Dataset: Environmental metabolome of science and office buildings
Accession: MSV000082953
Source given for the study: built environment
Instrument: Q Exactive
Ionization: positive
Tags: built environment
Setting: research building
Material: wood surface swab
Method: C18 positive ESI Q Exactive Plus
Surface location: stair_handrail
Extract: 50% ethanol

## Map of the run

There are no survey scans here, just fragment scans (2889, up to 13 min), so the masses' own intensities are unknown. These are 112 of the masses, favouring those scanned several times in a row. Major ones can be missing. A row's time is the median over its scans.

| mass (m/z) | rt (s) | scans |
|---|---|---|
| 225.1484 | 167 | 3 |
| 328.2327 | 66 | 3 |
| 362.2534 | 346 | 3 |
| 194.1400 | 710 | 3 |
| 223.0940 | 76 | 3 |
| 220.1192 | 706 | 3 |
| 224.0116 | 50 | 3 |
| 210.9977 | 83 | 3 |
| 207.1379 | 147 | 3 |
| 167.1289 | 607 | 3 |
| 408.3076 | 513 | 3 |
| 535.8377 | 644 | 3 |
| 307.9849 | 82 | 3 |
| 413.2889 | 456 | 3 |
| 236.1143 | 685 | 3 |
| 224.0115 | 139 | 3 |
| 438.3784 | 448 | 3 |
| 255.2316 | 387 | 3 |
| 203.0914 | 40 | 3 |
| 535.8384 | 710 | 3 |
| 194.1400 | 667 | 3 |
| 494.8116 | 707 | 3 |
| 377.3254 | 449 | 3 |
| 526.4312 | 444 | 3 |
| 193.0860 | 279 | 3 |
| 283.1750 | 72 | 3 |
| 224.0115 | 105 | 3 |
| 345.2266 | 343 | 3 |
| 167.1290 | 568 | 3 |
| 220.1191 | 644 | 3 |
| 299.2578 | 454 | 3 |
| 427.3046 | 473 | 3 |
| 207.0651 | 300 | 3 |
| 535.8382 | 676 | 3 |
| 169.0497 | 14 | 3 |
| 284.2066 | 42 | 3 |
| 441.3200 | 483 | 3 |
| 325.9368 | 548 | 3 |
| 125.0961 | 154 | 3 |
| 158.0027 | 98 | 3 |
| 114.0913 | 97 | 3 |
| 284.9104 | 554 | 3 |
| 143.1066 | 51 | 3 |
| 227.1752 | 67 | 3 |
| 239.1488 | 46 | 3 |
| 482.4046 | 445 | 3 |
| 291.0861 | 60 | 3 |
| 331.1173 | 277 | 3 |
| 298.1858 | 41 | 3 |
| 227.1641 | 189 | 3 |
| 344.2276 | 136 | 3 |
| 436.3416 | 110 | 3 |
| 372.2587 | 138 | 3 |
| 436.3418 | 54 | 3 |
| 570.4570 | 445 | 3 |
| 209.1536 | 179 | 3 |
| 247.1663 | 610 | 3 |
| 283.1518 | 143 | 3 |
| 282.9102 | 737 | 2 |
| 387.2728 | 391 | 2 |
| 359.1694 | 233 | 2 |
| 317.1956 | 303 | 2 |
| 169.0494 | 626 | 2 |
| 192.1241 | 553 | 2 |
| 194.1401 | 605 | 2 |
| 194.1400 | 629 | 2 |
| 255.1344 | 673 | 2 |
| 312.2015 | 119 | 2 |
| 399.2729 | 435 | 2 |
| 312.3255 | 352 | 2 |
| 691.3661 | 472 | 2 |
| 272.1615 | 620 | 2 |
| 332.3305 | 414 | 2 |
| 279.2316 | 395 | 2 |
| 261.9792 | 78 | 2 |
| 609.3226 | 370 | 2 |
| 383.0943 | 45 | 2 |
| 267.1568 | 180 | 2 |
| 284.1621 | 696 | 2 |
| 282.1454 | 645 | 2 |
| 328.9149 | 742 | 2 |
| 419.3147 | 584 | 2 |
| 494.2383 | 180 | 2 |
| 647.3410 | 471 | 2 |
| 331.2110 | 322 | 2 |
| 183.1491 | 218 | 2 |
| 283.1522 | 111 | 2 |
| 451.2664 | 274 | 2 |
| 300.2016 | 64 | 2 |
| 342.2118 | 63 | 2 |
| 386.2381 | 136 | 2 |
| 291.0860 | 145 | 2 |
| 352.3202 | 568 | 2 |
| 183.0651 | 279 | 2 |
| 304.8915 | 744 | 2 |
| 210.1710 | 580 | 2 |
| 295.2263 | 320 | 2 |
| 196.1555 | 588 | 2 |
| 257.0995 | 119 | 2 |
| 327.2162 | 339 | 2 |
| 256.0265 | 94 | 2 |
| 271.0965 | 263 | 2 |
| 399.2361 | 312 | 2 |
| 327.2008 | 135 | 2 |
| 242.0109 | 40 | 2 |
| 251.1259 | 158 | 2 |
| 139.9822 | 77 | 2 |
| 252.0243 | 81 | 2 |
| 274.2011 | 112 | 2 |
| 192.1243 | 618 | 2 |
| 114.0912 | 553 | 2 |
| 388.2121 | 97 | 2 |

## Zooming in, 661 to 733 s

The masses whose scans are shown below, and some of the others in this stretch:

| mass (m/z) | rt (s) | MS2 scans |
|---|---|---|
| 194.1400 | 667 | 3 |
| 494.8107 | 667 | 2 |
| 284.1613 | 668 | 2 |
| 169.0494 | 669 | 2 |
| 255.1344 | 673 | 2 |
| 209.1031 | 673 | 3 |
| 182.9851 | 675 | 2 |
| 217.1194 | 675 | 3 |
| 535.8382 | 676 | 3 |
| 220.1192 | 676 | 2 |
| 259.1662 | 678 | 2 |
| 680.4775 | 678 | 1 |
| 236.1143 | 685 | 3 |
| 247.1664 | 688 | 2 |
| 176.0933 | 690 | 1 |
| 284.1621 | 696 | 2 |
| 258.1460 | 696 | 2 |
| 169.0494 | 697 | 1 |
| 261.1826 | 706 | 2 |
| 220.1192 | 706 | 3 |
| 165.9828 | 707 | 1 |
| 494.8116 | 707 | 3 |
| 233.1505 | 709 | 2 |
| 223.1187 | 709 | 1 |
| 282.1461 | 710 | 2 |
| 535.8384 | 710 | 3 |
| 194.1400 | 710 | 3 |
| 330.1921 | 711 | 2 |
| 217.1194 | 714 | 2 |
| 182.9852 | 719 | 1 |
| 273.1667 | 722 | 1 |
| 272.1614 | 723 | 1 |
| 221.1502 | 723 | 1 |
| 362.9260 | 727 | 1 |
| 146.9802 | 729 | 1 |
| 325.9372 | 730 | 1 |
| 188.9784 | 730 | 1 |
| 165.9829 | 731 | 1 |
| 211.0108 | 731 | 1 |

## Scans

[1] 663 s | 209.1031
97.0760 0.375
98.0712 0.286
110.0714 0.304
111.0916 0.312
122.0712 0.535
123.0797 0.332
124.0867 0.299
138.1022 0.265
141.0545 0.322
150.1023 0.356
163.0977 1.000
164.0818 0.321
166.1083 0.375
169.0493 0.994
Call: Likely formula C9H12N4O2 ([M+H]+, ion C9H13N4O2+). A better scan would help confirm this. Confidence 0.73.
Peak formulas, by exact mass:
- 97.0760 C5H9N2+
- 98.0712 C4H8N3+
- 110.0714 C5H8N3+ (loss of C4H5NO2)
- 111.0916 C6H11N2+ (loss of C3H2N2O2)
- 122.0712 C6H8N3+ (loss of C3H5NO2)
- 124.0867 C6H10N3+ (loss of C3H3NO2)
- 138.1022 C7H12N3+ (loss of C2HNO2)
- 150.1023 C8H12N3+ (loss of CHNO2)
- 163.0977 C8H11N4+ (loss of CH2O2)
- 164.0818 C8H10N3O+ (loss of CH3NO)

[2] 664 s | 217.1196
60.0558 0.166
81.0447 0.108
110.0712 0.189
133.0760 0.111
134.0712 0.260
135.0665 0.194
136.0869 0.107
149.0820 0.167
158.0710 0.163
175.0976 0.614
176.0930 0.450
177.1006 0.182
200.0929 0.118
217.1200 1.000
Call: Best ion formula, uncertain: C10H13N6+. Confidence 0.74.
Peak formulas, by exact mass:
- 81.0447 C4H5N2+
- 110.0712 C5H8N3+
- 133.0760 C8H9N2+ (loss of C2H4N4)
- 134.0712 C7H8N3+ (loss of C3H5N3)
- 135.0665 C6H7N4+ (loss of C4H6N2)
- 136.0869 C7H10N3+ (loss of C3H3N3)
- 149.0820 C7H9N4+ (loss of C3H4N2)
- 158.0710 C9H8N3+ (loss of CH5N3)
- 175.0976 C9H11N4+ (loss of CH2N2)
- 176.0930 C8H10N5+ (loss of C2H3N)
- 177.1006 C8H11N5+•
- 200.0929 C10H10N5+ (loss of NH3)
- 217.1200 C10H13N6+ precursor

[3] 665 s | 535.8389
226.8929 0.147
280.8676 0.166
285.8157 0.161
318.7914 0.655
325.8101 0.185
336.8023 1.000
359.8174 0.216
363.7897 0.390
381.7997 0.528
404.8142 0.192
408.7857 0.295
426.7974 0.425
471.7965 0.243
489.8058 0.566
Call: Reads as inorganic or metal-containing ion. Confidence 0.80.

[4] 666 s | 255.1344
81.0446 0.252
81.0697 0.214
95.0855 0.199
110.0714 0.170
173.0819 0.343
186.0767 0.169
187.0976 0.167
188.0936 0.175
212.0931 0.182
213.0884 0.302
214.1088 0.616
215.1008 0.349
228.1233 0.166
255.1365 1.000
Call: Mass differences fit HCN to 228.1233, C3H6 to 213.0884. By mass alone: 173.0819 C9H9N4+, 110.0714 C5H8N3+, 95.0855 C7H11+, 81.0697 C6H9+, 81.0446 C4H5N2+. Formula: undetermined. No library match.

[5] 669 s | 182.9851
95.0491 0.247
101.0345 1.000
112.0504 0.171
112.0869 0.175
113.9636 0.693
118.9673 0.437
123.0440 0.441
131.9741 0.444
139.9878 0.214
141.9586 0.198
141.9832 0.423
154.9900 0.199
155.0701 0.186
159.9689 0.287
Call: Mass differences fit CO to 154.9900. Formula: undetermined. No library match.

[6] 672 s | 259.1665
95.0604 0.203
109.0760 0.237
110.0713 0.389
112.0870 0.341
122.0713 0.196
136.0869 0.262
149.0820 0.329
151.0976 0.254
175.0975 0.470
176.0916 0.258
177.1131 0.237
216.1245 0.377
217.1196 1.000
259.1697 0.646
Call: Mass differences fit C3H6 to 217.1196. By mass alone: 151.0976 C7H11N4+, 149.0820 C7H9N4+, 136.0869 C7H10N3+, 122.0713 C6H8N3+, 112.0870 C5H10N3+, 110.0713 C5H8N3+, 109.0760 C6H9N2+, 95.0604 C5H7N2+. Formula candidates: C13H19N6+, score 0.30. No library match.

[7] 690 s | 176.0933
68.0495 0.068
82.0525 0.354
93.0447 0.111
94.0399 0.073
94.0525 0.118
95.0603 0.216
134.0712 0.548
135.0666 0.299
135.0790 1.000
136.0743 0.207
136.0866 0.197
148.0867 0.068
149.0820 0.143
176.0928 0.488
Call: The ion is C8H10N5+. Confidence 0.99.
Peak formulas, by exact mass:
- 68.0495 C4H6N+
- 93.0447 C5H5N2+ (loss of C3H5N3)
- 94.0399 C4H4N3+ (loss of C4H6N2)
- 94.0525 C5H6N2+•
- 95.0603 C5H7N2+ (loss of C3H3N3)
- 134.0712 C7H8N3+ (loss of CH2N2)
- 135.0666 C6H7N4+ (loss of C2H3N)
- 135.0790 C7H9N3+•
- 136.0743 C6H8N4+•
- 136.0866 C7H10N3+ (loss of CN2)
- 149.0820 C7H9N4+ (loss of HCN)
- 176.0928 C8H10N5+ precursor

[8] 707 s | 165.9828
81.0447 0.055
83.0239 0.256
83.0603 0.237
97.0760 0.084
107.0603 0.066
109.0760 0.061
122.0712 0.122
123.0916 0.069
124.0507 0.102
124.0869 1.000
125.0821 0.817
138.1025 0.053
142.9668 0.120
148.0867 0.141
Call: Formula: undetermined. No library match.

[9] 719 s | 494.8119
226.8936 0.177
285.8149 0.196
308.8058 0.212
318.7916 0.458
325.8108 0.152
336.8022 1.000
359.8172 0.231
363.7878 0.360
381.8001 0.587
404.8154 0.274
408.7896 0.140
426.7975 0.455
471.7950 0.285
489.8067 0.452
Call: Reads as inorganic or metal-containing ion. Confidence 0.80.

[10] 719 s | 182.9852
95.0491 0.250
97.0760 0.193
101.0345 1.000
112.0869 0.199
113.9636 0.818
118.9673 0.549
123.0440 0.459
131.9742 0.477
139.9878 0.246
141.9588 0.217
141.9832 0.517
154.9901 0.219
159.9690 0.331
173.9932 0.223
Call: Likely iron adduct ion: FeC5H7N2O2+. A better scan would help confirm this. Confidence 0.91.

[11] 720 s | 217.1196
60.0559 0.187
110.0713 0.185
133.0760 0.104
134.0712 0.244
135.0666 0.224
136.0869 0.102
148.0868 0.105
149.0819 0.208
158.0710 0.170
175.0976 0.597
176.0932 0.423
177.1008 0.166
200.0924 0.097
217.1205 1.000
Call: Best ion formula, uncertain: C10H13N6+. Confidence 0.74.
Peak formulas, by exact mass:
- 110.0713 C5H8N3+
- 133.0760 C8H9N2+ (loss of C2H4N4)
- 134.0712 C7H8N3+ (loss of C3H5N3)
- 135.0666 C6H7N4+ (loss of C4H6N2)
- 136.0869 C7H10N3+ (loss of C3H3N3)
- 148.0868 C8H10N3+ (loss of C2H3N3)
- 149.0819 C7H9N4+ (loss of C3H4N2)
- 158.0710 C9H8N3+ (loss of CH5N3)
- 175.0976 C9H11N4+ (loss of CH2N2)
- 176.0932 C8H10N5+ (loss of C2H3N)
- 177.1008 C8H11N5+•
- 200.0924 C10H10N5+ (loss of NH3)
- 217.1205 C10H13N6+ precursor

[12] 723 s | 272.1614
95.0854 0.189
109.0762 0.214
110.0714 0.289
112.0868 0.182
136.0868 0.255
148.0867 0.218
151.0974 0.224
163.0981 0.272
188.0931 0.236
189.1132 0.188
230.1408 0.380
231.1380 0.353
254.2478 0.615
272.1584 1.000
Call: By mass alone: 163.0981 C8H11N4+, 151.0974 C7H11N4+, 136.0868 C7H10N3+, 112.0868 C5H10N3+, 110.0714 C5H8N3+, 109.0762 C6H9N2+, 95.0854 C7H11+. Formula: undetermined. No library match.

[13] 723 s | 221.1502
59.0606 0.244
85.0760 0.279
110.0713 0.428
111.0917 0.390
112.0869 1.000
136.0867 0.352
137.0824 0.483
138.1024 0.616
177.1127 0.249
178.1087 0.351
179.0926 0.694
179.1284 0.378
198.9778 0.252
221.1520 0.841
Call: Best ion formula, uncertain: C10H17N6+. This spectrum alone may not be enough to confirm it. Confidence 0.71.
Peak formulas, by exact mass:
- 59.0606 C2H7N2+
- 85.0760 C4H9N2+
- 110.0713 C5H8N3+
- 111.0917 C6H11N2+
- 112.0869 C5H10N3+
- 136.0867 C7H10N3+ (loss of C3H7N3)
- 137.0824 C6H9N4+ (loss of C4H8N2)
- 138.1024 C7H12N3+ (loss of C3H5N3)
- 178.1087 C8H12N5+ (loss of C2H5N)
- 179.1284 C9H15N4+ (loss of CH2N2)
- 221.1520 C10H17N6+ precursor

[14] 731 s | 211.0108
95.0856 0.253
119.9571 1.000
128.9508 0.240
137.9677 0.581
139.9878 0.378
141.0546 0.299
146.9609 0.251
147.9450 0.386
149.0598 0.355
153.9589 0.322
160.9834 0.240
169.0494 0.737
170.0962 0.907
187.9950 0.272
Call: Reads as inorganic or metal-containing ion. A better scan would help confirm this. Confidence 0.78.

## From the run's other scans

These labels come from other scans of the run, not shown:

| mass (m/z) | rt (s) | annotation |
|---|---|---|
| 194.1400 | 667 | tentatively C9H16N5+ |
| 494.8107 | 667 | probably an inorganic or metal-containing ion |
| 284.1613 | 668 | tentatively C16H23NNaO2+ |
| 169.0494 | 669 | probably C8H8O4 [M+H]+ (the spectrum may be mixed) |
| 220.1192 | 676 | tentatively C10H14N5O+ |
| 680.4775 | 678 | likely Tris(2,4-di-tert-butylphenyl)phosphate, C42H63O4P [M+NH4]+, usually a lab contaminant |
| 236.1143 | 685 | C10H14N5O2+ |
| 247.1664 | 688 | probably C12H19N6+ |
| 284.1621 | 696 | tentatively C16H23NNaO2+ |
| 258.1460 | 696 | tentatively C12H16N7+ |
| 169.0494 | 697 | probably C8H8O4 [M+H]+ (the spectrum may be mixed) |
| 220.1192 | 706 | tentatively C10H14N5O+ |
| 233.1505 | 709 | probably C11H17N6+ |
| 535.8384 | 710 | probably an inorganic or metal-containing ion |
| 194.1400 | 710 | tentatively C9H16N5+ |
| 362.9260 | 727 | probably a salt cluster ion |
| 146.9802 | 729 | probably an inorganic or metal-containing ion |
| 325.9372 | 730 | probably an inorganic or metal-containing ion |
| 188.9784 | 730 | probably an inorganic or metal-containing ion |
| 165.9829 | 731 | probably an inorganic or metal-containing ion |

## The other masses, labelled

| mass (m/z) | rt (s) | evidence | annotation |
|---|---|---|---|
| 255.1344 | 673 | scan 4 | unknown |
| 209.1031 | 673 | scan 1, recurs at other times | probably C9H12N4O2 [M+H]+ (perhaps background, or a peak's tail) |
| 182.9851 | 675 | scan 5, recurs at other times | unknown (perhaps background, or a peak's tail) |
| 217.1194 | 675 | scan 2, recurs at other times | tentatively C10H13N6+ (perhaps background, or a peak's tail) |
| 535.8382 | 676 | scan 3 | probably an inorganic or metal-containing ion |
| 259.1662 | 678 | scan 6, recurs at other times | unknown (perhaps background, or a peak's tail) |
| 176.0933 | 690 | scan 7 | C8H10N5+ |
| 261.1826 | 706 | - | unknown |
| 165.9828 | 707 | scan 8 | unknown |
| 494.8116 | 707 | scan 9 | probably an inorganic or metal-containing ion |
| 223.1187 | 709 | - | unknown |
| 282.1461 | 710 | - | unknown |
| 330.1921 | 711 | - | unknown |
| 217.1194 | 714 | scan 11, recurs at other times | tentatively C10H13N6+ (perhaps background, or a peak's tail) |
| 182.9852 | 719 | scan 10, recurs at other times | probably an iron adduct ion (perhaps background, or a peak's tail) |
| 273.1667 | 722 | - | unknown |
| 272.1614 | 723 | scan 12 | unknown |
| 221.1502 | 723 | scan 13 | tentatively C10H17N6+ |
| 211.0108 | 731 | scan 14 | probably an inorganic or metal-containing ion |